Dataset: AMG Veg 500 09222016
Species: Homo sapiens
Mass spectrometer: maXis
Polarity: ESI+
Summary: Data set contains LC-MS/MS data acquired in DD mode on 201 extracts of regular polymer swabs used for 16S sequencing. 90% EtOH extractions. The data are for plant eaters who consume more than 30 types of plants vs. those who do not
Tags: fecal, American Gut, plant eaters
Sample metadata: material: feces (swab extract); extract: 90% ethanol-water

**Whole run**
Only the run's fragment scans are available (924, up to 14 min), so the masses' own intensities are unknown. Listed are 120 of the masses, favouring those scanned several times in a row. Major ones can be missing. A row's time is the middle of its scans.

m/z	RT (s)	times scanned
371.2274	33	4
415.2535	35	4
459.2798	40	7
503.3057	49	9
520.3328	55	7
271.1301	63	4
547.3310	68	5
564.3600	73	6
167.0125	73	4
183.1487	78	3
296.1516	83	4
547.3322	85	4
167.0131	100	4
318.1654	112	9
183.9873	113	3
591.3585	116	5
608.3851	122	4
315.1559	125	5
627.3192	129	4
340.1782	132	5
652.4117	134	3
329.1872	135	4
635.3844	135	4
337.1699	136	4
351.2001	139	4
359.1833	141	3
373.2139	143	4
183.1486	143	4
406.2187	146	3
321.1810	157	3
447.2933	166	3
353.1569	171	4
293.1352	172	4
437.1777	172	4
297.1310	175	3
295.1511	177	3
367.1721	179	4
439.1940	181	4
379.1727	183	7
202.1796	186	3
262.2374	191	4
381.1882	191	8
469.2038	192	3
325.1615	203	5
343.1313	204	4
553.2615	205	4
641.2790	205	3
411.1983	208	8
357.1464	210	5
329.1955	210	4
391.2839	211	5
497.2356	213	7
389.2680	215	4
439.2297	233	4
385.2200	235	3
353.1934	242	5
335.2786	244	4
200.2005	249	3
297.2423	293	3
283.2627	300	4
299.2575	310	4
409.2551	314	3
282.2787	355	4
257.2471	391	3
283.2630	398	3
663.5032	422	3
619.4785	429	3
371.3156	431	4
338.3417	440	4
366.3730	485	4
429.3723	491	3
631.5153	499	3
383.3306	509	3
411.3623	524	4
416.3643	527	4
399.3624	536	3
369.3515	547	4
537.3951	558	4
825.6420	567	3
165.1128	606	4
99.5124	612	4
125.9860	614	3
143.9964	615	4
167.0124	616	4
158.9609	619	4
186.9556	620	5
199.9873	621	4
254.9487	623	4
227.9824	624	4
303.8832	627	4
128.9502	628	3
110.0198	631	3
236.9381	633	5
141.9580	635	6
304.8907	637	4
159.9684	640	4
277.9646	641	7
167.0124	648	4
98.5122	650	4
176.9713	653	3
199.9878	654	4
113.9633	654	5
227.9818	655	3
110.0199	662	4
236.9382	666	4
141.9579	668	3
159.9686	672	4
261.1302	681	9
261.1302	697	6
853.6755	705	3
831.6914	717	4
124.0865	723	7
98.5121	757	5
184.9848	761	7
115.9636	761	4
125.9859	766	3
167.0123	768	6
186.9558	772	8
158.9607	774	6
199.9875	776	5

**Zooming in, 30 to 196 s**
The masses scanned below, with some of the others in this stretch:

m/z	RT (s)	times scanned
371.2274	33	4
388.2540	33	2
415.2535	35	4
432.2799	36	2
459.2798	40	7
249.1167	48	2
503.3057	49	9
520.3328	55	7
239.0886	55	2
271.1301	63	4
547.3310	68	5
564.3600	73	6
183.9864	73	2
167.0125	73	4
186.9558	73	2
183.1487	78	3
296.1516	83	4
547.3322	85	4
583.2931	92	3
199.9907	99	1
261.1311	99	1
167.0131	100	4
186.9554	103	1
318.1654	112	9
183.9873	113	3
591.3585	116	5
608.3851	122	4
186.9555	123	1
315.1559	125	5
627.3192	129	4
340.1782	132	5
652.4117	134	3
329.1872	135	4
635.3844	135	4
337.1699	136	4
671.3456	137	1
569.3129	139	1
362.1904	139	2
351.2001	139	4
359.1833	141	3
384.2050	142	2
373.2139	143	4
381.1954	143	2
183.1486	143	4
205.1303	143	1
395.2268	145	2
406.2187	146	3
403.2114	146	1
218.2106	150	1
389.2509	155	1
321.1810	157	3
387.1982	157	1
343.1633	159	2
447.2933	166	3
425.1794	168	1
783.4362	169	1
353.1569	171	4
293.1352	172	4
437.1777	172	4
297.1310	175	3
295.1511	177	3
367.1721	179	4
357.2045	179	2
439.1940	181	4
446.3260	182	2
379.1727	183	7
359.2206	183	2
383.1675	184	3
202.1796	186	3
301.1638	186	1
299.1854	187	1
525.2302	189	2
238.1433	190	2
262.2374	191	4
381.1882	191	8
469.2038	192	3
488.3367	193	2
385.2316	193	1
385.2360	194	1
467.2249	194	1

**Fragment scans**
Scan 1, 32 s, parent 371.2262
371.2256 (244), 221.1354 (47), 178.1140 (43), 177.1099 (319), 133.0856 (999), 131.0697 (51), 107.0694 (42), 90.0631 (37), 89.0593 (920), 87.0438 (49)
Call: Best structure, with high confidence: Octaethylene glycol, OCCOCCOCCOCCOCCOCCOCCOCCO (C16H34O9, [M+H]+). Estimated probability 0.91. Likely class: Organooxygen compounds.
Fragment ions:
- 87.0438 C4H7O2+
- 89.0593 C4H9O2+
- 107.0694 C4H11O3+
- 131.0697 C6H11O3+
- 133.0856 C6H13O3+
- 371.2256 C16H35O9+ precursor
Structure candidates for C16H34O9 [M+H]+, most likely first:
- Octaethylene glycol, OCCOCCOCCOCCOCCOCCOCCOCCO 0.91
- something else 0.09

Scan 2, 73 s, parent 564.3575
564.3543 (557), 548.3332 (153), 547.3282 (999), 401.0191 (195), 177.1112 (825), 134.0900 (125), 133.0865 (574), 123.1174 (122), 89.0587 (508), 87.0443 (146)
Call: Likely dodecaethylene glycol, OCCOCCOCCOCCOCCOCCOCCOCCOCCOCCOCCOCCO (C24H50O13, [M+NH4]+). Estimated probability 0.85. Likely class: Organooxygen compounds.
Fragment ions:
- 87.0443 C4H7O2+
- 89.0587 C4H9O2+
- 123.1174 C9H15+
- 133.0865 C6H13O3+
- 177.1112 C8H17O4+
- 547.3282 C24H51O13+ (loss of NH3)
- 564.3543 C24H54NO13+ precursor
Structure candidates for C24H50O13 [M+NH4]+, most likely first:
- dodecaethylene glycol, OCCOCCOCCOCCOCCOCCOCCOCCOCCOCCOCCOCCO 0.85
- something else 0.15

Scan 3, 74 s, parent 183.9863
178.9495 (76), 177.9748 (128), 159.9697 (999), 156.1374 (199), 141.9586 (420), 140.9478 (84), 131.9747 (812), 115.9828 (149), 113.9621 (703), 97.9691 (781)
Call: Likely inorganic or metal-containing ion. Estimated probability 0.80.

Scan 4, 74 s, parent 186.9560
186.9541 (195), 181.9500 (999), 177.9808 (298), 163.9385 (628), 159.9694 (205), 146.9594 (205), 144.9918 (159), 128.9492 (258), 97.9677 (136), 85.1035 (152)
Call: Likely inorganic or metal-containing ion. Estimated probability 0.65.

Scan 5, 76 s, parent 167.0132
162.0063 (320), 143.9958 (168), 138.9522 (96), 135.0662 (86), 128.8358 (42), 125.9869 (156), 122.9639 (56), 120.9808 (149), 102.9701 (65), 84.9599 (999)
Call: Likely inorganic or metal-containing ion. Estimated probability 0.80.

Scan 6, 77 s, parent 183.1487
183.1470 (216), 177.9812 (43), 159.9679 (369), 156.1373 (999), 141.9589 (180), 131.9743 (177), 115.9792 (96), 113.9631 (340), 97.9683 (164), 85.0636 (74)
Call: Likely formula C10H18N2O ([M+H]+, ion C10H19N2O+). Much of the strong signal is not assigned to this ion.

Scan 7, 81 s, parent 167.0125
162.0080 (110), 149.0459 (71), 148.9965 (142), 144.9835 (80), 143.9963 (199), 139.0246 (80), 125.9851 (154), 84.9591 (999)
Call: Likely inorganic or metal-containing ion. Estimated probability 0.80.

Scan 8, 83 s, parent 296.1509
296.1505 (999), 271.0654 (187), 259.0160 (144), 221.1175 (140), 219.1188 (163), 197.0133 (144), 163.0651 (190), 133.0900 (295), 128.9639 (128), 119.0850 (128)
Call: Mass differences fit C2H5NO2 to 221.1175. Low-mass fragments fit 119.0850 C9H11+. No confident formula. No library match.

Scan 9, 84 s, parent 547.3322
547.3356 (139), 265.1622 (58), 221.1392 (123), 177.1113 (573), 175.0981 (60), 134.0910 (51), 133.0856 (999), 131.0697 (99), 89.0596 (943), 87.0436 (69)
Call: Composition C24H51O13+; not identified further. Estimated probability 0.99. Likely class: Organooxygen compounds.
Fragment ions:
- 87.0436 C4H7O2+
- 89.0596 C4H9O2+
- 131.0697 C6H11O3+
- 133.0856 C6H13O3+
- 177.1113 C8H17O4+
- 221.1392 C10H21O5+
- 547.3356 C24H51O13+ precursor

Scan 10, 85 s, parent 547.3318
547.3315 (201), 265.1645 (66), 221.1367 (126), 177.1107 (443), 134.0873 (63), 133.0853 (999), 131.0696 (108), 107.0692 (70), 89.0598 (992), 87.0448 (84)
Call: Likely dodecaethylene glycol, OCCOCCOCCOCCOCCOCCOCCOCCOCCOCCOCCOCCO (C24H50O13, [M+H]+). Estimated probability 0.70. Likely class: Organooxygen compounds.
Fragment ions:
- 87.0448 C4H7O2+
- 89.0598 C4H9O2+
- 107.0692 C4H11O3+
- 131.0696 C6H11O3+
- 133.0853 C6H13O3+
- 221.1367 C10H21O5+
- 265.1645 C12H25O6+
- 547.3315 C24H51O13+ precursor
Structure candidates for C24H50O13 [M+H]+, most likely first:
- dodecaethylene glycol, OCCOCCOCCOCCOCCOCCOCCOCCOCCOCCOCCOCCO 0.70
- something else 0.30

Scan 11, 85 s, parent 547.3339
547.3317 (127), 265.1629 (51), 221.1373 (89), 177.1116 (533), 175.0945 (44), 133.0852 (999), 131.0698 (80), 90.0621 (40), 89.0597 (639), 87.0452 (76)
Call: Composition C24H51O13+; not identified further. Estimated probability 0.99. Likely class: Organooxygen compounds.
Fragment ions:
- 89.0597 C4H9O2+
- 131.0698 C6H11O3+
- 133.0852 C6H13O3+
- 177.1116 C8H17O4+
- 221.1373 C10H21O5+
- 265.1629 C12H25O6+
- 547.3317 C24H51O13+ precursor

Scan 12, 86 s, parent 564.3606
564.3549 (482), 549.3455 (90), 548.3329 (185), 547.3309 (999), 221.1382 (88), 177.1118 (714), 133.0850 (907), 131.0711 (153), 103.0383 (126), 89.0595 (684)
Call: Formula C24H50O13, ion [M+NH4]+. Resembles dodecaethylene glycol (OCCOCCOCCOCCOCCOCCOCCOCCOCCOCCOCCOCCO) but not peak for peak; possibly an isomer.
Fragment ions:
- 89.0595 C4H9O2+
- 133.0850 C6H13O3+
- 177.1118 C8H17O4+
- 221.1382 C10H21O5+
- 547.3309 C24H51O13+ (loss of NH3)
- 564.3549 C24H54NO13+ precursor

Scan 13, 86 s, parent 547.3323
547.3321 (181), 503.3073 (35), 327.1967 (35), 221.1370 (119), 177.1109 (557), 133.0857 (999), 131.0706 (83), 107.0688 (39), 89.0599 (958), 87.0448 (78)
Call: Composition C24H51O13+; not identified further. Estimated probability 0.99. Likely class: Organooxygen compounds.
Fragment ions:
- 87.0448 C4H7O2+
- 89.0599 C4H9O2+
- 131.0706 C6H11O3+
- 133.0857 C6H13O3+
- 177.1109 C8H17O4+
- 221.1370 C10H21O5+
- 547.3321 C24H51O13+ precursor

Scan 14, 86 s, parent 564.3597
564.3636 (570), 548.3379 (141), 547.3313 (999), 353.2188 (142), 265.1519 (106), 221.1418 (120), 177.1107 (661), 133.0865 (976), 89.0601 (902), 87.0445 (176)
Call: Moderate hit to dodecaethylene glycol, O(CCO)CCOCCOCCOCCOCCOCCOCCOCCOCCOCCOCCO; C24H50O13 as [M+NH4]+. The formula is firmer than the structure. Compound class: Organic oxygen compounds / Organooxygen compounds.
Fragment ions:
- 87.0445 C4H7O2+
- 89.0601 C4H9O2+
- 133.0865 C6H13O3+
- 221.1418 C13H19NO2+•
- 547.3313 C24H51O13+ (loss of NH3)
- 564.3636 C24H54NO13+ precursor

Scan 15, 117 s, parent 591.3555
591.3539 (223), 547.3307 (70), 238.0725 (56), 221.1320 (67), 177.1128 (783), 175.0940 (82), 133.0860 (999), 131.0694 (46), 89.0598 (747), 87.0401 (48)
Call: Tentative: HO-PEG13-OH (C26H54O14, [M+H]+), OCCOCCOCCOCCOCCOCCOCCOCCOCCOCCOCCOCCOCCO, or a close isomer.
Fragment ions:
- 89.0598 C4H9O2+
- 131.0694 C6H11O3+
- 133.0860 C6H13O3+
- 177.1128 C8H17O4+
- 591.3539 C26H55O14+ precursor

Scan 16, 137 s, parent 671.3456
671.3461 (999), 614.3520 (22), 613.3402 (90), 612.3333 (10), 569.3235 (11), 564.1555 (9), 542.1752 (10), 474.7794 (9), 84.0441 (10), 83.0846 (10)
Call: Low-mass fragments fit 84.0441 C4H6NO+, 83.0846 C6H11+. No confident formula. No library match.

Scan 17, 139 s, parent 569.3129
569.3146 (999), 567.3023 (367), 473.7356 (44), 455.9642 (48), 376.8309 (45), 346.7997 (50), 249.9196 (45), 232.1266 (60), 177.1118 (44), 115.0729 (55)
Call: Composition C24H50NaO13+; not identified further. This ion alone may not settle the call.

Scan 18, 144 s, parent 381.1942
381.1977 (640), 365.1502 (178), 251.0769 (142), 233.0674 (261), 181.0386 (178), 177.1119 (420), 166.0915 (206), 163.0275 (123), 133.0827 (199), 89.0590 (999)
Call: Low-mass fragments fit 89.0590 C4H9O2+. Often a marker: 89.0590 (polyethylene glycol unit); isomers are possible. No confident formula. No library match.

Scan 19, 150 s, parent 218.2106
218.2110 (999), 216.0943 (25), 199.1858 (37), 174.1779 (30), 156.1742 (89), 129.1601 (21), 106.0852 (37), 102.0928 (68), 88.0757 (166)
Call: Composition C12H28NO2+; not identified further. Estimated probability 0.98.
Fragment ions:
- 88.0757 C4H10NO+
- 106.0852 C4H12NO2+
- 156.1742 C10H22N+ (loss of C2H6O2)
- 218.2110 C12H28NO2+ precursor

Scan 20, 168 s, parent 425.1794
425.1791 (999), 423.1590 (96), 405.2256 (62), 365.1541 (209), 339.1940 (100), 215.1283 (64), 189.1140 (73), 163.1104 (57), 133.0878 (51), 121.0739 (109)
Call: No confident formula. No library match.

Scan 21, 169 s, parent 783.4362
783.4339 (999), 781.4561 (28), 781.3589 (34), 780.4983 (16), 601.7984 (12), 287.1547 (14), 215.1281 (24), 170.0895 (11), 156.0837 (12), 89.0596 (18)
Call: Low-mass fragments fit 89.0596 C4H9O2+. Often a marker: 89.0596 (polyethylene glycol unit); isomers are possible. No confident formula. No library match.

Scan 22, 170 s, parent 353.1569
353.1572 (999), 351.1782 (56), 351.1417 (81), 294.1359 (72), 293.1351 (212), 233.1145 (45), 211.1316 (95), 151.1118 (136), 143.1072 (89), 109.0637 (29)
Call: Composition C16H26NaO7+; not identified further. Estimated probability 0.91.
Fragment ions:
- 109.0637 C7H9O+
- 143.1072 C8H15O2+
- 151.1118 C10H15O+
- 211.1316 C12H19O3+
- 233.1145 C12H18NaO3+
- 293.1351 C14H22NaO5+ (loss of C2H4O2)
- 353.1572 C16H26NaO7+ precursor

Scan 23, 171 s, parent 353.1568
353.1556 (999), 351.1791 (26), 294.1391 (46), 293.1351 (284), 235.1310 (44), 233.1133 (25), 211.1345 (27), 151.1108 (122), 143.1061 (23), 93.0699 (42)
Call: Composition C16H26NaO7+; not identified further. Estimated probability 0.95.
Fragment ions:
- 93.0699 C7H9+
- 143.1061 C8H15O2+
- 151.1108 C10H15O+
- 233.1133 C12H18NaO3+
- 293.1351 C14H22NaO5+ (loss of C2H4O2)
- 353.1556 C16H26NaO7+ precursor

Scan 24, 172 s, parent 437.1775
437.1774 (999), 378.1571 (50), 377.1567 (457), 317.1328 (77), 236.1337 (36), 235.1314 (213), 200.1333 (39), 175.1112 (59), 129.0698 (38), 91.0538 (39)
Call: Likely formula C20H30O9 ([M+Na]+, ion C20H30NaO9+). Estimated probability 0.95. Likely class: Carboxylic acids and derivatives.
Fragment ions:
- 91.0538 C7H7+
- 129.0698 C10H9+
- 175.1112 C12H15O+
- 377.1567 C18H26NaO7+ (loss of C2H4O2)
- 437.1774 C20H30NaO9+ precursor
Structure candidates for C20H30O9 [M+Na]+, most likely first:
- C=C(CCOC(C)=O)CC1CC(OC(C)=O)C(OC(C)=O)C(CCOC(C)=O)O1 0.11
- CC(=O)OC(C)CC(CC(CC1CC2CC(CC(=O)O2)O1)OC(C)=O)OC(C)=O (in silico) 0.09
- CC(=O)OC(C)CC(CC(CC1CC(OC(C)=O)C=CO1)OC(C)=O)OC(C)=O (in silico) 0.05
- C=CC(CC(COC(C)=O)OC(C)=O)OC(C=C)CC(COC(C)=O)OC(C)=O 0.04
- something else 0.71

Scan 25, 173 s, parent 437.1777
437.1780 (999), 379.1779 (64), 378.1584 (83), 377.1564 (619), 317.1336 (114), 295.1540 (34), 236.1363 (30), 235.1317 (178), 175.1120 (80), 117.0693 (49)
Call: Likely formula C20H30O9 ([M+Na]+, ion C20H30NaO9+). Estimated probability 0.96. Likely class: Carboxylic acids and derivatives.
Fragment ions:
- 117.0693 C9H9+
- 175.1120 C12H15O+
- 235.1317 C14H19O3+
- 295.1540 C16H23O5+
- 317.1336 C16H22NaO5+
- 377.1564 C18H26NaO7+ (loss of C2H4O2)
- 437.1780 C20H30NaO9+ precursor
Structure candidates for C20H30O9 [M+Na]+, most likely first:
- C=C(CCOC(C)=O)CC1CC(OC(C)=O)C(OC(C)=O)C(CCOC(C)=O)O1 0.11
- CC(=O)OC(C)CC(CC(CC1CC2CC(CC(=O)O2)O1)OC(C)=O)OC(C)=O (in silico) 0.09
- CC(=O)OC(C)CC(CC(CC1CC(OC(C)=O)C=CO1)OC(C)=O)OC(C)=O (in silico) 0.05
- C=CC(CC(COC(C)=O)OC(C)=O)OC(C=C)CC(COC(C)=O)OC(C)=O 0.04
- something else 0.71

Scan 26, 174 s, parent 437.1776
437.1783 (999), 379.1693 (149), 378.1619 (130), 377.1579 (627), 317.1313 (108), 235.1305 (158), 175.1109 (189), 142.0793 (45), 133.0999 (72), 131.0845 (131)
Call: Likely formula C20H30O9 ([M+Na]+, ion C20H30NaO9+). Estimated probability 0.94. Likely class: Carboxylic acids and derivatives.
Fragment ions:
- 131.0845 C10H11+
- 133.0999 C10H13+
- 175.1109 C12H15O+
- 235.1305 C12H20NaO3+
- 437.1783 C20H30NaO9+ precursor
Structure candidates for C20H30O9 [M+Na]+, most likely first:
- C=C(CCOC(C)=O)CC1CC(OC(C)=O)C(OC(C)=O)C(CCOC(C)=O)O1 0.11
- CC(=O)OC(C)CC(CC(CC1CC2CC(CC(=O)O2)O1)OC(C)=O)OC(C)=O (in silico) 0.09
- CC(=O)OC(C)CC(CC(CC1CC(OC(C)=O)C=CO1)OC(C)=O)OC(C)=O (in silico) 0.05
- C=CC(CC(COC(C)=O)OC(C)=O)OC(C=C)CC(COC(C)=O)OC(C)=O 0.04
- something else 0.71

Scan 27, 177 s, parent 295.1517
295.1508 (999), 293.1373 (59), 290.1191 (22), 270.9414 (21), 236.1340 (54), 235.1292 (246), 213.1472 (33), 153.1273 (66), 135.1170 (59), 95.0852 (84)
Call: Likely formula C14H24O5 ([M+Na]+, ion C14H24NaO5+). Estimated probability 0.92.
Fragment ions:
- 95.0852 C7H11+
- 135.1170 C10H15+
- 153.1273 C10H17O+
- 213.1472 C12H21O3+ (loss of C2H3NaO2)
- 235.1292 C12H20NaO3+ (loss of C2H4O2)
- 295.1508 C14H24NaO5+ precursor
Structure candidates for C14H24O5 [M+Na]+, most likely first:
- CC(=O)OC1CC(C(C)(C)O)C(OC(C)=O)CC1C 0.32
- CC(=O)OCC(C)C1OCC(OC(C)=O)C(C)C1C 0.05
- CCC1(C(C)C)OC(OC(C)=O)C(OC(C)=O)C1C 0.05
- [(3R,4S)-2-acetyloxy-4,5,5-triethyloxolan-3-yl] acetate, CCC1C(OC(C)=O)C(OC(C)=O)OC1(CC)CC 0.04
- something else 0.54

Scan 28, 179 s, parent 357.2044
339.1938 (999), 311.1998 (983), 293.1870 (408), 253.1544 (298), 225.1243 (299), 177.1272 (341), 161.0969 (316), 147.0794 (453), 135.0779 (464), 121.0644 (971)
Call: Composition C22H29O4+; not identified further. Estimated probability 1.00. Likely class: Steroids and steroid derivatives.
Fragment ions:
- 121.0644 C8H9O+
- 147.0794 C10H11O+
- 177.1272 C12H17O+
- 311.1998 C21H27O2+ (loss of CH2O2)
- 339.1938 C22H27O3+ (loss of H2O)

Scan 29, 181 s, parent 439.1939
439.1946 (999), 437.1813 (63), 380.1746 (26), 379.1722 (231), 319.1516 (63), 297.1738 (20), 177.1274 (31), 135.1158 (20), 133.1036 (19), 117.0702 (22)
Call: Likely formula C20H32O9 ([M+Na]+, ion C20H32NaO9+). Estimated probability 0.94. Likely class: Carboxylic acids and derivatives.
Fragment ions:
- 117.0702 C9H9+
- 135.1158 C10H15+
- 177.1274 C12H17O+
- 379.1722 C18H28NaO7+ (loss of C2H4O2)
- 439.1946 C20H32NaO9+ precursor
Structure candidates for C20H32O9 [M+Na]+, most likely first:
- CCCCC(OC(C)=O)C(OC(C)=O)C(OC(C)=O)C(CCCC=O)OC(C)=O 0.08
- CC(=O)OC(C)CC(CC(CC1CC(OC(C)=O)CCO1)OC(C)=O)OC(C)=O 0.07
- something else 0.85

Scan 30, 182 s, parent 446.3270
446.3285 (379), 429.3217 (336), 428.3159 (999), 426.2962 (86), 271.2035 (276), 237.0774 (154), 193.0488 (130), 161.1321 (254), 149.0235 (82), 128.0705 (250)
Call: Composition C27H44NO4+; not identified further. Estimated probability 1.00. Likely class: Steroids and steroid derivatives.
Fragment ions:
- 128.0705 C6H10NO2+
- 149.0235 C8H5O3+
- 161.1321 C12H17+
- 193.0488 C10H9O4+
- 271.2035 C19H27O+
- 428.3159 C27H42NO3+ (loss of H2O)
- 446.3285 C27H44NO4+ precursor

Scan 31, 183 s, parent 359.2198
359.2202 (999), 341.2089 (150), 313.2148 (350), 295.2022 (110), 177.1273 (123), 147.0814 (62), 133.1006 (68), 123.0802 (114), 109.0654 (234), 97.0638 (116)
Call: Likely formula C22H30O4 ([M+H]+, ion C22H31O4+). Estimated probability 0.92. Likely class: Steroids and steroid derivatives.
Fragment ions:
- 97.0638 C6H9O+
- 109.0654 C7H9O+
- 123.0802 C8H11O+
- 133.1006 C10H13+
- 177.1273 C12H17O+
- 313.2148 C21H29O2+ (loss of CH2O2)
- 341.2089 C22H29O3+ (loss of H2O)
- 359.2202 C22H31O4+ precursor

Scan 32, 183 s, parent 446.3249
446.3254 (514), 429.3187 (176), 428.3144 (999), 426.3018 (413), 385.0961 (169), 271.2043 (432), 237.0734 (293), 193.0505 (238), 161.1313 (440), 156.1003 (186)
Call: Composition C27H44NO4+; not identified further. Estimated probability 1.00. Likely class: Steroids and steroid derivatives.
Fragment ions:
- 161.1313 C12H17+
- 271.2043 C19H27O+
- 428.3144 C27H42NO3+ (loss of H2O)
- 446.3254 C27H44NO4+ precursor

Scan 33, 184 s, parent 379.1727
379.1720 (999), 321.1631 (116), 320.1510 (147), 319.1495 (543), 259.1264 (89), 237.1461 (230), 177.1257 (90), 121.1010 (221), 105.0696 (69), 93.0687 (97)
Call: Likely formula C18H28O7 ([M+Na]+, ion C18H28NaO7+). Estimated probability 0.93. Likely class: Carboxylic acids and derivatives.
Fragment ions:
- 105.0696 C8H9+
- 121.1010 C9H13+
- 177.1257 C10H18NaO+
- 237.1461 C12H22NaO3+
- 319.1495 C16H24NaO5+ (loss of C2H4O2)
- 379.1720 C18H28NaO7+ precursor

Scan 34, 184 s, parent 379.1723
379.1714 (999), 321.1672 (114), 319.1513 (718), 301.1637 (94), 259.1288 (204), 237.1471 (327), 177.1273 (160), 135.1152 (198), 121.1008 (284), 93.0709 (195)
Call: Likely formula C18H28O7 ([M+Na]+, ion C18H28NaO7+). Estimated probability 0.93. Likely class: Carboxylic acids and derivatives.
Fragment ions:
- 121.1008 C9H13+
- 177.1273 C12H17O+
- 259.1288 C14H20NaO3+
- 301.1637 C15H25O6+ (loss of C3H3NaO)
- 319.1513 C16H24NaO5+ (loss of C2H4O2)
- 379.1714 C18H28NaO7+ precursor

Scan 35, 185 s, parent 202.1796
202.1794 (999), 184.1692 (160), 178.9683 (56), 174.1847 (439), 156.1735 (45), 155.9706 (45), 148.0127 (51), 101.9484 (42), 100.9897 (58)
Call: Likely formula C11H23NO2 ([M+H]+, ion C11H24NO2+). Estimated probability 0.94.
Fragment ions:
- 156.1735 C10H22N+ (loss of CH2O2)
- 174.1847 C10H24NO+ (loss of CO)
- 184.1692 C11H22NO+ (loss of H2O)
- 202.1794 C11H24NO2+ precursor
Structure candidates for C11H23NO2 [M+H]+, most likely first:
- CCCCCCCCN(C=O)CCO (in silico) 0.18
- something else 0.82

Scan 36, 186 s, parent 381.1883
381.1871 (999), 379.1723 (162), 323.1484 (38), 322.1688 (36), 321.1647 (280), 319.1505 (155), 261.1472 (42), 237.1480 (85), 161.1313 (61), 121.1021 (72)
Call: Likely formula C18H30O7 ([M+Na]+, ion C18H30NaO7+). Estimated probability 0.98.
Fragment ions:
- 161.1313 C12H17+
- 237.1480 C14H21O3+
- 319.1505 C16H24NaO5+ (loss of C2H6O2)
- 321.1647 C16H26NaO5+ (loss of C2H4O2)
- 381.1871 C18H30NaO7+ precursor
Structure candidates for C18H30O7 [M+Na]+, most likely first:
- 2-[6-(2,4-diacetyloxybutyl)-3-methyloxan-2-yl]ethyl acetate, CC(=O)OCCC(CC1CCC(C)C(CCOC(C)=O)O1)OC(C)=O 0.16
- something else 0.84

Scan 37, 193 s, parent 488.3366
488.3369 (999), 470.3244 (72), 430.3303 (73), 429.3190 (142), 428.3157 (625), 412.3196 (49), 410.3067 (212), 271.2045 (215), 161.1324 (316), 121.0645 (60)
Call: Composition C29H46NO5+; not identified further. Estimated probability 1.00.
Fragment ions:
- 121.0645 C8H9O+
- 161.1324 C12H17+
- 271.2045 C19H27O+
- 410.3067 C27H40NO2+ (loss of C2H6O3)
- 412.3196 C27H42NO2+ (loss of C2H4O3)
- 428.3157 C27H42NO3+ (loss of C2H4O2)
- 430.3303 C27H44NO3+ (loss of C2H2O2)
- 470.3244 C29H44NO4+ (loss of H2O)

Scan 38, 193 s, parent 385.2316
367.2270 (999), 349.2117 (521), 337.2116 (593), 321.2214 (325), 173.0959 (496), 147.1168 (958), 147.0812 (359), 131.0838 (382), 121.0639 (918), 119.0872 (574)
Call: Low-mass fragments fit 147.1168 C11H15+. No confident formula. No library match.

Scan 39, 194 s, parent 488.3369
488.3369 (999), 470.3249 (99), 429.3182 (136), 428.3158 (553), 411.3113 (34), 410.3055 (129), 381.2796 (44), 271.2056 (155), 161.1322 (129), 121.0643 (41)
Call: Likely formula C29H45NO5 ([M+H]+, ion C29H46NO5+). Estimated probability 0.96. Likely class: Steroids and steroid derivatives.
Fragment ions:
- 121.0643 C8H9O+
- 161.1322 C12H17+
- 271.2056 C19H27O+
- 381.2796 C26H37O2+
- 410.3055 C27H40NO2+ (loss of C2H6O3)
- 428.3158 C27H42NO3+ (loss of C2H4O2)
- 470.3249 C29H44NO4+ (loss of H2O)
- 488.3369 C29H46NO5+ precursor

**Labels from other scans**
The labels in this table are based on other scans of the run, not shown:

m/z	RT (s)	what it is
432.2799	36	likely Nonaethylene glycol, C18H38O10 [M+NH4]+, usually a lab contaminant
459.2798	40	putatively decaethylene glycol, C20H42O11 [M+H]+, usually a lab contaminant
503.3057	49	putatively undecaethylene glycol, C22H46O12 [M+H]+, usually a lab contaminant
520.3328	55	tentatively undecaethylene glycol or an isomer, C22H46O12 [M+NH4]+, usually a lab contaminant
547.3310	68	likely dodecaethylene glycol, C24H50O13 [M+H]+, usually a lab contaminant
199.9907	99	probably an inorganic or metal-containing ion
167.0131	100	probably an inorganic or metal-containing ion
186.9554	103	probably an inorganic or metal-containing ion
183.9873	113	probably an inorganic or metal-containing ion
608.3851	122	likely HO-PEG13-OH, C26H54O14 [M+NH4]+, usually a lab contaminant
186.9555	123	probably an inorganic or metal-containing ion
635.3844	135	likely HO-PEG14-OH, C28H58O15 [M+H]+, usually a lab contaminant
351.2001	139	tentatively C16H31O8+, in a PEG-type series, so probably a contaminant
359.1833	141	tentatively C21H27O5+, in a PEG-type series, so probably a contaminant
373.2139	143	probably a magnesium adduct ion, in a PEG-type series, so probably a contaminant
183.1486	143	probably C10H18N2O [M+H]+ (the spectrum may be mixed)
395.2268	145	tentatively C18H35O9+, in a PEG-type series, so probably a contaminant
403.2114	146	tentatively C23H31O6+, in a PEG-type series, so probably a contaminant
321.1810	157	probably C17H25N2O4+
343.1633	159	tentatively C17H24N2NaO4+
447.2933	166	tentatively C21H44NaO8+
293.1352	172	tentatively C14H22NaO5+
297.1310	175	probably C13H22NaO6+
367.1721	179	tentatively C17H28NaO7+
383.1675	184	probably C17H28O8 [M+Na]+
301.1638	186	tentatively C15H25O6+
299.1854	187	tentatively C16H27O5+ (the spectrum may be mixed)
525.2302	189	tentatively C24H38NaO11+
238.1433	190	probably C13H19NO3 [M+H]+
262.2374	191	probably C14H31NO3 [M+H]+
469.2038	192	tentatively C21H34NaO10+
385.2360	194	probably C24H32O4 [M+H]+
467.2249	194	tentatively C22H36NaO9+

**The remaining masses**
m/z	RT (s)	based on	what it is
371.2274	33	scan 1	Octaethylene glycol, C16H34O9 [M+H]+, usually a lab contaminant
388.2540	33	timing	probably [M+NH4]+ of the molecule that gives 371.2274 (Octaethylene glycol), usually a lab contaminant
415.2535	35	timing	probably [M+H]+ of the molecule that gives 432.2799 (likely Nonaethylene glycol), usually a lab contaminant
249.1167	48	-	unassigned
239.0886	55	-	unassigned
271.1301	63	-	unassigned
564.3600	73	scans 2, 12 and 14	likely dodecaethylene glycol, C24H50O13 [M+NH4]+, usually a lab contaminant
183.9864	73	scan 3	probably an inorganic or metal-containing ion
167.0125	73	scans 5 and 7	probably an inorganic or metal-containing ion
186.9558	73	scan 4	probably an inorganic or metal-containing ion
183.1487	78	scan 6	probably C10H18N2O [M+H]+ (the spectrum may be mixed)
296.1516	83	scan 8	unassigned
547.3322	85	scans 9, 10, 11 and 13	likely dodecaethylene glycol, C24H50O13 [M+H]+, usually a lab contaminant
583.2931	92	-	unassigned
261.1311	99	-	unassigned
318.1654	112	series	likely a PEG-type polymer or detergent, one of a series with steps of C2H4O
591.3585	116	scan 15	tentatively HO-PEG13-OH or an isomer, C26H54O14 [M+H]+, usually a lab contaminant
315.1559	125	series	likely a PEG-type polymer or detergent, one of a series with steps of C2H4O
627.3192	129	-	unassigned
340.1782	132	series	likely a PEG-type polymer or detergent, one of a series with steps of C2H4O
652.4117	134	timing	probably [M+NH4]+ of the molecule that gives 635.3844 (likely HO-PEG14-OH), usually a lab contaminant
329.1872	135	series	likely a PEG-type polymer or detergent, one of a series with steps of C2H4O
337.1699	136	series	likely a PEG-type polymer or detergent, one of a series with steps of C2H4O
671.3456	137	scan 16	unassigned
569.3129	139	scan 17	probably C24H50NaO13+
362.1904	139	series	likely a PEG-type polymer or detergent, one of a series with steps of C2H4O
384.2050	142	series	likely a PEG-type polymer or detergent, one of a series with steps of C2H4O
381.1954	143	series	likely a PEG-type polymer or detergent, one of a series with steps of C2H4O
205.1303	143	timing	probably [M+Na]+ of the molecule that gives 183.1486 (C10H18N2O)
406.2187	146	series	likely a PEG-type polymer or detergent, one of a series with steps of C2H4O
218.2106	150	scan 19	C12H28NO2+
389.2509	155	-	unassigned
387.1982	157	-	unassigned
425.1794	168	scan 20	unassigned
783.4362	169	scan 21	unassigned
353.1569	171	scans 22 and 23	C16H26NaO7+
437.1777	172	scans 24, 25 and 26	probably C20H30O9 [M+Na]+
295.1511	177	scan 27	probably C14H24O5 [M+Na]+
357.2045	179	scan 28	C22H29O4+
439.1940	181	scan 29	probably C20H32O9 [M+Na]+
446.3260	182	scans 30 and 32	C27H44NO4+
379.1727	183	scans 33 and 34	probably C18H28O7 [M+Na]+
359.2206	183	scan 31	probably C22H30O4 [M+H]+
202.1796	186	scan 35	probably C11H23NO2 [M+H]+
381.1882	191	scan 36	probably C18H30O7 [M+Na]+
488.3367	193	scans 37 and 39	probably C29H45NO5 [M+H]+
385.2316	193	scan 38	unassigned

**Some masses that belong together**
- At 33 s, 2 masses probably come from one molecule, Octaethylene glycol (C16H34O9), usually a lab contaminant: 371.2274 [M+H]+ and 388.2540 [M+NH4]+.
- At 36 s, 2 masses probably come from one molecule, likely Nonaethylene glycol (C18H38O10), usually a lab contaminant: 432.2799 [M+NH4]+ and 415.2535 [M+H]+.
- At 135 s, 2 masses probably come from one molecule, likely HO-PEG14-OH (C28H58O15), usually a lab contaminant: 635.3844 [M+H]+ and 652.4117 [M+NH4]+.
- At 143 s, 2 masses probably come from one molecule, C10H18N2O: 183.1486 [M+H]+ and 205.1303 [M+Na]+.